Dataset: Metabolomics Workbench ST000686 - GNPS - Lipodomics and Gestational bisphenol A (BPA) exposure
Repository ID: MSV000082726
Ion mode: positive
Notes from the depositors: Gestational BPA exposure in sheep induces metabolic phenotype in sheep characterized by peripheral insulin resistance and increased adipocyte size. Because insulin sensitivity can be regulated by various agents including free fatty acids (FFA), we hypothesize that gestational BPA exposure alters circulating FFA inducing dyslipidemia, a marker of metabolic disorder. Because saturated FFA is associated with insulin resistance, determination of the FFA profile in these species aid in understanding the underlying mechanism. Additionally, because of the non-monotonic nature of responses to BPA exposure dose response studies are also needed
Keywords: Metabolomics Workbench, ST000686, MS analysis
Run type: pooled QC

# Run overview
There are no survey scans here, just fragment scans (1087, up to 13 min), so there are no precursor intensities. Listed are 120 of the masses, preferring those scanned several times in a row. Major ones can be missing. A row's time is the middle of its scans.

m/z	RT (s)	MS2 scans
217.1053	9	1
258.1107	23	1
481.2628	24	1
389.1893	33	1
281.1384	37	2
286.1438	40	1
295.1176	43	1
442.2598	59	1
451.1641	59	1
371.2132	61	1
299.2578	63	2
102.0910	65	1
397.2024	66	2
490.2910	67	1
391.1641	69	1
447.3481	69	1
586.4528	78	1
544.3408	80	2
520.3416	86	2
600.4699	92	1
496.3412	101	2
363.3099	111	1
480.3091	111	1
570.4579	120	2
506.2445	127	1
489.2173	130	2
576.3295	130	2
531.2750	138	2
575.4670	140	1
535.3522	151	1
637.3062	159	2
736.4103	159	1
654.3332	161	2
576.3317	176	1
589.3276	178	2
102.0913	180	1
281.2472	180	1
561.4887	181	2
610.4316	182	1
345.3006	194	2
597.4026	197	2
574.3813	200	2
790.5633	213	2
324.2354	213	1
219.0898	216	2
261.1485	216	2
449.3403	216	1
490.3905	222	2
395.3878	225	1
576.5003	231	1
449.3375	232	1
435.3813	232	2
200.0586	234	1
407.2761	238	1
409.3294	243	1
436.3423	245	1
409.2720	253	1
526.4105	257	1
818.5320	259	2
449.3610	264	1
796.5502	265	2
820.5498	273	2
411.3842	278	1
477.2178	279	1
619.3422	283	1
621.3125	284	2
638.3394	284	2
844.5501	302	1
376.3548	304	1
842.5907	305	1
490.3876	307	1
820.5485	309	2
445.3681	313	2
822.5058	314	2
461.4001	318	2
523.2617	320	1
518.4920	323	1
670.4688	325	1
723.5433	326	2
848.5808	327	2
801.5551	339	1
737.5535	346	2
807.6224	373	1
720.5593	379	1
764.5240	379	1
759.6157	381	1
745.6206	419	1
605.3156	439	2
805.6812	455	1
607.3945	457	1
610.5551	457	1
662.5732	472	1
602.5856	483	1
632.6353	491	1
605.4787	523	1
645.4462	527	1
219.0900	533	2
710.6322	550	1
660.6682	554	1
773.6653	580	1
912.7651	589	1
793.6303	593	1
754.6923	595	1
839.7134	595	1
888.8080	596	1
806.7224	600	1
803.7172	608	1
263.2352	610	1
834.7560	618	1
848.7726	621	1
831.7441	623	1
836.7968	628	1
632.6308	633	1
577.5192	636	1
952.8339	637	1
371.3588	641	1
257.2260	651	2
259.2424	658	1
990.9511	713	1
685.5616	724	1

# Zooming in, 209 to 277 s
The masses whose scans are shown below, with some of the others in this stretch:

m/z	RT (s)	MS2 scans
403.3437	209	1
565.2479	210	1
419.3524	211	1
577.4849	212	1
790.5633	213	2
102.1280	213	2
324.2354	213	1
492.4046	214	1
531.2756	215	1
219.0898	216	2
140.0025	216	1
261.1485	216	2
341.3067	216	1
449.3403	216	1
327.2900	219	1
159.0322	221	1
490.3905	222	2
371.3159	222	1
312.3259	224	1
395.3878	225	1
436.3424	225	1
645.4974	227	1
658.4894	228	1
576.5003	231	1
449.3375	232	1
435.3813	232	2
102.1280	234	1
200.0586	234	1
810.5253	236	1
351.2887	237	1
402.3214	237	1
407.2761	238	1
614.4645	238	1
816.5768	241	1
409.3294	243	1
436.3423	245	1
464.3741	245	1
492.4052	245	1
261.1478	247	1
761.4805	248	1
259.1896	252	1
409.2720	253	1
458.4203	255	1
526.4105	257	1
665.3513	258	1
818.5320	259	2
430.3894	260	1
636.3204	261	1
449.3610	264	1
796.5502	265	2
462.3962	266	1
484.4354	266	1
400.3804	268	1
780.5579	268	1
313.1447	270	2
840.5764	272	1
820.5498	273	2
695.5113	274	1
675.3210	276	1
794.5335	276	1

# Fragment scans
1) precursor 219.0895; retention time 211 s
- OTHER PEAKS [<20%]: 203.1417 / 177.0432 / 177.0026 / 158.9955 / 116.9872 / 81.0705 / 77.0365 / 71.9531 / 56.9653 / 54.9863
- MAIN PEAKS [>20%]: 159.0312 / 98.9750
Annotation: Reads as metal adduct ion. (p = 0.71)

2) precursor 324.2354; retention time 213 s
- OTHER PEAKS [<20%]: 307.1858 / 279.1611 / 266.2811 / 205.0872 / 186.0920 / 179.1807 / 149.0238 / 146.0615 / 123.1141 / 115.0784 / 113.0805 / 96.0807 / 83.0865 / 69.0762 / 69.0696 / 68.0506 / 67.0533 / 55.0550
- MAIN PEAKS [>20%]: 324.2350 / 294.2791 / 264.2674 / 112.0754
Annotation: By mass alone: 69.0696 C5H9+, 67.0533 C5H7+.

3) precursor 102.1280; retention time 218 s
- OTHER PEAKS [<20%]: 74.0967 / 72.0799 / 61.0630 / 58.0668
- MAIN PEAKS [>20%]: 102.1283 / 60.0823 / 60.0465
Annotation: Ion formula probably C6H16N+.

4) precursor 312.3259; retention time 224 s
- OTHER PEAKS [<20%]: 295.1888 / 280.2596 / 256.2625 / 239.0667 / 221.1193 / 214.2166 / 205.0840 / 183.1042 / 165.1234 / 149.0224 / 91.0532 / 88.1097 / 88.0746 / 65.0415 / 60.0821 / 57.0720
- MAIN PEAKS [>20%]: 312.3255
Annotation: Ion formula probably C20H42NO+.

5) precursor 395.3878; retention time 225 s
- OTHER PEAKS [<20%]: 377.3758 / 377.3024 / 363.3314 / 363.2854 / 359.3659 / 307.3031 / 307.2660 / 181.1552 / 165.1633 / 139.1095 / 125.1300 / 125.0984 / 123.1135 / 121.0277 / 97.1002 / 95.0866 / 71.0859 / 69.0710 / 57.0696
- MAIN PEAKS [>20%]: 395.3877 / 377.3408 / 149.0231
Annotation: The ion is C26H51O2+. A better scan would help confirm this.

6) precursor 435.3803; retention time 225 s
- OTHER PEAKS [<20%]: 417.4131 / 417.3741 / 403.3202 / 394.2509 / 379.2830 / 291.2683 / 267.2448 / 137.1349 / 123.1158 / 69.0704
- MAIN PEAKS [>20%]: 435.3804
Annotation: By mass alone: 123.1158 C9H15+, 69.0704 C5H9+.

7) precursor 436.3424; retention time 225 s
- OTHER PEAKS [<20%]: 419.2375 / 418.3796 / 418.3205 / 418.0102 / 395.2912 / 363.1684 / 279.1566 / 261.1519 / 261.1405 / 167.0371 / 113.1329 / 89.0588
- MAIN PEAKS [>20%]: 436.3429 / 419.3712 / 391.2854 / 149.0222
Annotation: Ion formula probably C26H46NO4+. The call may need more than this one scan. (p = 0.66).
Annotated peaks:
- 113.1329 C8H17+
- 149.0222 C8H5O3+
- 391.2854 C24H39O4+ (C2H7N lost)
- 436.3429 C26H46NO4+ (precursor)

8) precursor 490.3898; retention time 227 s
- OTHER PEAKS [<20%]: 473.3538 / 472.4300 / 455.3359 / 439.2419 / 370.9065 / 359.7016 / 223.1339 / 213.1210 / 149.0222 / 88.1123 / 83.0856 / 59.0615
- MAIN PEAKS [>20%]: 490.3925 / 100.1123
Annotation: Ranked ion formulas (unconfirmed): C30H52NO4+ 0.68. Top candidate: [M+H]+ of C30H51NO4. If C30H52NO4+: peaks explained: 149.0222 C8H5O3+, 100.1123 C6H14N+, 88.1123 C5H14N+.

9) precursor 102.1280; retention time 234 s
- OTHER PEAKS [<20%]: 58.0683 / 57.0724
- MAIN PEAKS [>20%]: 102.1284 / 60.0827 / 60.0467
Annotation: Ion formula probably C6H16N+.

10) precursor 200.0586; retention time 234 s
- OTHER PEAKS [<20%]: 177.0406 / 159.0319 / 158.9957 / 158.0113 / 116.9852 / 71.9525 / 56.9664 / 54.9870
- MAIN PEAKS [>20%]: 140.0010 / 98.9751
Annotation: Likely calcium adduct ion: CaC7H14NO3+. (p = 0.58)

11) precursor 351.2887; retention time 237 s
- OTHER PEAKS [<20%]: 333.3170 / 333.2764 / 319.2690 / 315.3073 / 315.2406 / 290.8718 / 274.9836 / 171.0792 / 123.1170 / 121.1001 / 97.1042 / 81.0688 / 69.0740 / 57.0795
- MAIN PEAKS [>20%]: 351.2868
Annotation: Neutral losses: H2O to 333.2764. By mass alone: 123.1170 C9H15+, 121.1001 C9H13+, 81.0688 C6H9+.

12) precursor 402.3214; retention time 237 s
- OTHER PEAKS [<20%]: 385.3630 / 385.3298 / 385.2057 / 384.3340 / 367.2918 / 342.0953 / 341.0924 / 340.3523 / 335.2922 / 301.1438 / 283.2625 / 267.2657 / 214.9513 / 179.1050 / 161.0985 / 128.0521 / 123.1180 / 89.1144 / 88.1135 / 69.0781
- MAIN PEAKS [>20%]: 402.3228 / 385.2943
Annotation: Ranked ion formulas (unconfirmed): C22H44NO5+ 0.48. Neutral losses: NH3 to 385.2943.

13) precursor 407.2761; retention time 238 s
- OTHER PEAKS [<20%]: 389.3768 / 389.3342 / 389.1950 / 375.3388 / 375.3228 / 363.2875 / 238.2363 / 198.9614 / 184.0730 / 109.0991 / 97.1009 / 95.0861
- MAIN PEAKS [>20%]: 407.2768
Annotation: By mass alone: 97.1009 C7H13+, 95.0861 C7H11+.

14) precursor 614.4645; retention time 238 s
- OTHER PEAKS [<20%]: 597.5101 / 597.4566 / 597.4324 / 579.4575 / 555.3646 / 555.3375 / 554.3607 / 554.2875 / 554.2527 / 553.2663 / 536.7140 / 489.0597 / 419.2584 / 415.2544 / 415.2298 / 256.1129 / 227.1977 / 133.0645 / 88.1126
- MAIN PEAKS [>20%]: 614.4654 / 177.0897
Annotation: Ranked ion formulas (unconfirmed): C34H64NO8+ 0.32.

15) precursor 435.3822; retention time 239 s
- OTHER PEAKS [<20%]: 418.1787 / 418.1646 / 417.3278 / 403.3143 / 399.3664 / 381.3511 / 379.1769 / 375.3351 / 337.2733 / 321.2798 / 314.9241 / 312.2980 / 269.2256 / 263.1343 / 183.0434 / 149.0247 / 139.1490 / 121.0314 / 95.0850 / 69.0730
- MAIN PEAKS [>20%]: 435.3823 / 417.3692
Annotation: Neutral losses: H2O to 417.3692, 3 H2O to 381.3511. By mass alone: 95.0850 C7H11+.

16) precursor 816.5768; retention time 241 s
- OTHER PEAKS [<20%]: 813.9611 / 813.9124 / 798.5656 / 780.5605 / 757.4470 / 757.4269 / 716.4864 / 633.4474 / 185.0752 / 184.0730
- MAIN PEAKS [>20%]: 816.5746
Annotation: Ion formula probably C44H83NO10P+. Another ion of the same compound would help confirm this. (p = 0.62).
Annotated peaks:
- 184.0730 C5H15NO4P+
- 716.4864 C38H71NO9P+
- 798.5656 C44H81NO9P+ (H2O lost)
- 816.5746 C44H83NO10P+ (precursor)

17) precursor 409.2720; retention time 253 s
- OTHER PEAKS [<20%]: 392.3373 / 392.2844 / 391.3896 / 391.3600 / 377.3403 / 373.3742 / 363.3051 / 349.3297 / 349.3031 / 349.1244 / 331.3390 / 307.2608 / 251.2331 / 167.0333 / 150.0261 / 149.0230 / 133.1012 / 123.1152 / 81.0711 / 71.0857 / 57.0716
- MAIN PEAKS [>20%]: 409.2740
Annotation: The ion is C22H42KO4+. Another ion of the same compound would help confirm this.

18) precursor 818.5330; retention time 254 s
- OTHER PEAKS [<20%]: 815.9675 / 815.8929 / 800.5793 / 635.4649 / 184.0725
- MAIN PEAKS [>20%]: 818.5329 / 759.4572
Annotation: Tentatively the lipid PC 36:5;O (C44H78NO9P, [M+Na]+). Another ion of the same compound would help confirm this. (p = 0.68).
Annotated peaks:
- 759.4572 C41H69NaO9P+ (C3H9N lost)
- 818.5329 C44H78NNaO9P+ (precursor)

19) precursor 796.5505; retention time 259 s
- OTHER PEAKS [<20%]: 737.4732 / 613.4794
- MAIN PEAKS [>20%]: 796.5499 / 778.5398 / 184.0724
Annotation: Ion formula probably C44H79NO9P+. (p = 0.58).
Annotated peaks:
- 184.0724 C5H15NO4P+
- 737.4732 C41H70O9P+ (C3H9N lost)
- 778.5398 C44H77NO8P+ (H2O lost)
- 796.5499 C44H79NO9P+ (precursor)

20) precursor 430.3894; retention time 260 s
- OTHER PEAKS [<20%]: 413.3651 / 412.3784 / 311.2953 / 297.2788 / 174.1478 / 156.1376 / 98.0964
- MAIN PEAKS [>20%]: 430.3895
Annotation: Likely formula C25H51NO4 ([M+H]+, ion C25H52NO4+). (p = 0.98).
Ranked candidates for C25H51NO4 [M+H]+:
- CCCCCCCCCCCCCCCC(=O)OC(C)CN(CC(C)O)CC(C)O (in silico) 0.17
- something else 0.83
Annotated peaks:
- 98.0964 C6H12N+
- 156.1376 C9H18NO+
- 174.1478 C9H20NO2+
- 297.2788 C19H37O2+
- 311.2953 C20H39O2+
- 412.3784 C25H50NO3+ (H2O lost)
- 430.3895 C25H52NO4+ (precursor)

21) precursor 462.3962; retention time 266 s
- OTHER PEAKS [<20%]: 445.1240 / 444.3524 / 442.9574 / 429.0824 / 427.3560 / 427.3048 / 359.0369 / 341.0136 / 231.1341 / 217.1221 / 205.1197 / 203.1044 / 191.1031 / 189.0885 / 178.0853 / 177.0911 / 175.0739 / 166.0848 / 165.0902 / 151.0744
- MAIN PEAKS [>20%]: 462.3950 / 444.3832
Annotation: Ranked ion formulas (unconfirmed): C29H52NO3+ 0.94. Top candidate: [M+H]+ of C29H51NO3. If C29H52NO3+: peaks explained: 444.3832 C29H50NO2+, 427.3560 C29H47O2+, 178.0853 C10H12NO2+, 177.0911 C11H13O2+, 165.0902 C10H13O2+, 151.0744 C9H11O2+. Neutral losses: H2O to 444.3832.

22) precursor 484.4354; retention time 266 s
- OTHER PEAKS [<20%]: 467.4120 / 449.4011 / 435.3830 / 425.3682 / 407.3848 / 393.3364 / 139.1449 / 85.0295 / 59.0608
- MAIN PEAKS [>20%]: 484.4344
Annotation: Ion formula probably C29H58NO4+.

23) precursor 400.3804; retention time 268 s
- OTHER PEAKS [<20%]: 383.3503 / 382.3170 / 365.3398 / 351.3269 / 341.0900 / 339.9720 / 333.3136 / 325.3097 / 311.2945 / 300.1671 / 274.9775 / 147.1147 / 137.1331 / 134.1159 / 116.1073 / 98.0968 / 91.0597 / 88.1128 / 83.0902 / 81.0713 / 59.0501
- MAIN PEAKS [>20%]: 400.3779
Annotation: Likely formula C24H49NO3 ([M+H]+, ion C24H50NO3+). (p = 0.93).
Ranked candidates for C24H49NO3 [M+H]+:
- N,N-bis(2-hydroxypropyl)octadecanamide, CCCCCCCCCCCCCCCCCC(=O)N(CC(C)O)CC(C)O 0.06
- N,N-bis(3-hydroxypropyl)octadecanamide, CCCCCCCCCCCCCCCCCC(=O)N(CCCO)CCCO 0.04
- something else 0.90
Annotated peaks:
- 88.1128 C5H14N+
- 98.0968 C6H12N+
- 116.1073 C6H14NO+
- 137.1331 C10H17+
- 311.2945 C20H39O2+ (C4H11NO lost)
- 325.3097 C21H41O2+ (C3H9NO lost)
- 333.3136 C23H41O+
- 351.3269 C23H43O2+
- 365.3398 C24H45O2+ (H2O + NH3 lost)
- 383.3503 C24H47O3+ (NH3 lost)
- 400.3779 C24H50NO3+ (precursor)

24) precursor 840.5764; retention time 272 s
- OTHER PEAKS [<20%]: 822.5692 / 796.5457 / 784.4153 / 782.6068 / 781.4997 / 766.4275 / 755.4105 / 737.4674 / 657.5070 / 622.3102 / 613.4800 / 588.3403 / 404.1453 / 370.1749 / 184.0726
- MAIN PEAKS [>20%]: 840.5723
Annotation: Ion formula probably C46H83NO10P+. Another ion of the same compound would help confirm this. (p = 0.59).
Annotated peaks:
- 184.0726 C5H15NO4P+
- 781.4997 C43H74O10P+ (C3H9N lost)
- 796.5457 C44H79NO9P+ (C2H4O lost)
- 840.5723 C46H83NO10P+ (precursor)

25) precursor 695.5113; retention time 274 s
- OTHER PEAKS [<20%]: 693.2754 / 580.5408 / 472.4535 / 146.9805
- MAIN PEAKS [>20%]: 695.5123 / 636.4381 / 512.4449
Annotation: [M+Na]+ of SM 32:2;O2, C37H73N2O6P. (p = 0.95).
Annotated peaks:
- 636.4381 C34H64NNaO6P+ (C3H9N lost)
- 695.5123 C37H73N2NaO6P+ (precursor)

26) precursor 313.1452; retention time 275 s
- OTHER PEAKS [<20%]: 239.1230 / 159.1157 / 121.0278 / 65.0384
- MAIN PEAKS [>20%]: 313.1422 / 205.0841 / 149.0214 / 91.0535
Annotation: The ion is C19H21O4+. A better scan would help confirm this.

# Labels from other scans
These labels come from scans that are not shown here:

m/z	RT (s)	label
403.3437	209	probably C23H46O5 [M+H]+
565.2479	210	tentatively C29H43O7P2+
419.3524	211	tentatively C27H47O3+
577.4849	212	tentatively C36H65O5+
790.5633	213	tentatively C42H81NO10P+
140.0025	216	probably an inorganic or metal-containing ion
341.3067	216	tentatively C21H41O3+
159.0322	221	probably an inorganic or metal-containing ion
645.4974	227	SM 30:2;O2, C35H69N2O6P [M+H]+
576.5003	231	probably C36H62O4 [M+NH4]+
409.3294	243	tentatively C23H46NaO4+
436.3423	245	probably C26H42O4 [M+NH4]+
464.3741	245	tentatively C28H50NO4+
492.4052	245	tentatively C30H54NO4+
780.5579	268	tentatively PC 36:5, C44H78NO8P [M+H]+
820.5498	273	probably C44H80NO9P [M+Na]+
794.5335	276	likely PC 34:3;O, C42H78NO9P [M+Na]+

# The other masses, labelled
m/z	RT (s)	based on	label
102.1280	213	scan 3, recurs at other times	tentatively C6H16N+ (perhaps background, or a peak's tail)
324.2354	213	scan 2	not assigned
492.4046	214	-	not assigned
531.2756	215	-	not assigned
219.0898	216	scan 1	probably a metal adduct ion
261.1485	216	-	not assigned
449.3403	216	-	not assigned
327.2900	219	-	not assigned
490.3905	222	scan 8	not assigned
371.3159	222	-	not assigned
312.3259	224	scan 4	tentatively C20H42NO+
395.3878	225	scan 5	probably C26H51O2+
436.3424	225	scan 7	tentatively C26H46NO4+
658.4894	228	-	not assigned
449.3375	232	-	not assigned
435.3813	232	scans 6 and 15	not assigned
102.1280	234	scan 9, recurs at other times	tentatively C6H16N+ (perhaps background, or a peak's tail)
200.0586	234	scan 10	probably a calcium adduct ion
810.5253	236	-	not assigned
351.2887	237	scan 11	not assigned
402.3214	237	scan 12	not assigned
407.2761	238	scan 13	not assigned
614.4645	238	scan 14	not assigned
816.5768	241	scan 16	tentatively C44H83NO10P+
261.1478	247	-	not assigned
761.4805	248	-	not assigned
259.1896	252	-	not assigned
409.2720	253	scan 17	probably C22H42KO4+
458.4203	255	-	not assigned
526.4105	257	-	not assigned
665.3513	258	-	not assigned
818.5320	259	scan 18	tentatively PC 36:5;O, C44H78NO9P [M+Na]+
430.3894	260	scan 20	probably C25H51NO4 [M+H]+
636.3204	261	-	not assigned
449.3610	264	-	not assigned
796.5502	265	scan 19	tentatively C44H79NO9P+
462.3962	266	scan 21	not assigned
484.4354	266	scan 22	tentatively C29H58NO4+
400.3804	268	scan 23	probably C24H49NO3 [M+H]+
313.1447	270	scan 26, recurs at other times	probably C19H21O4+ (perhaps background, or a peak's tail)
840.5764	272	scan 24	tentatively C46H83NO10P+
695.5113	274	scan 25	SM 32:2;O2, C37H73N2O6P [M+Na]+
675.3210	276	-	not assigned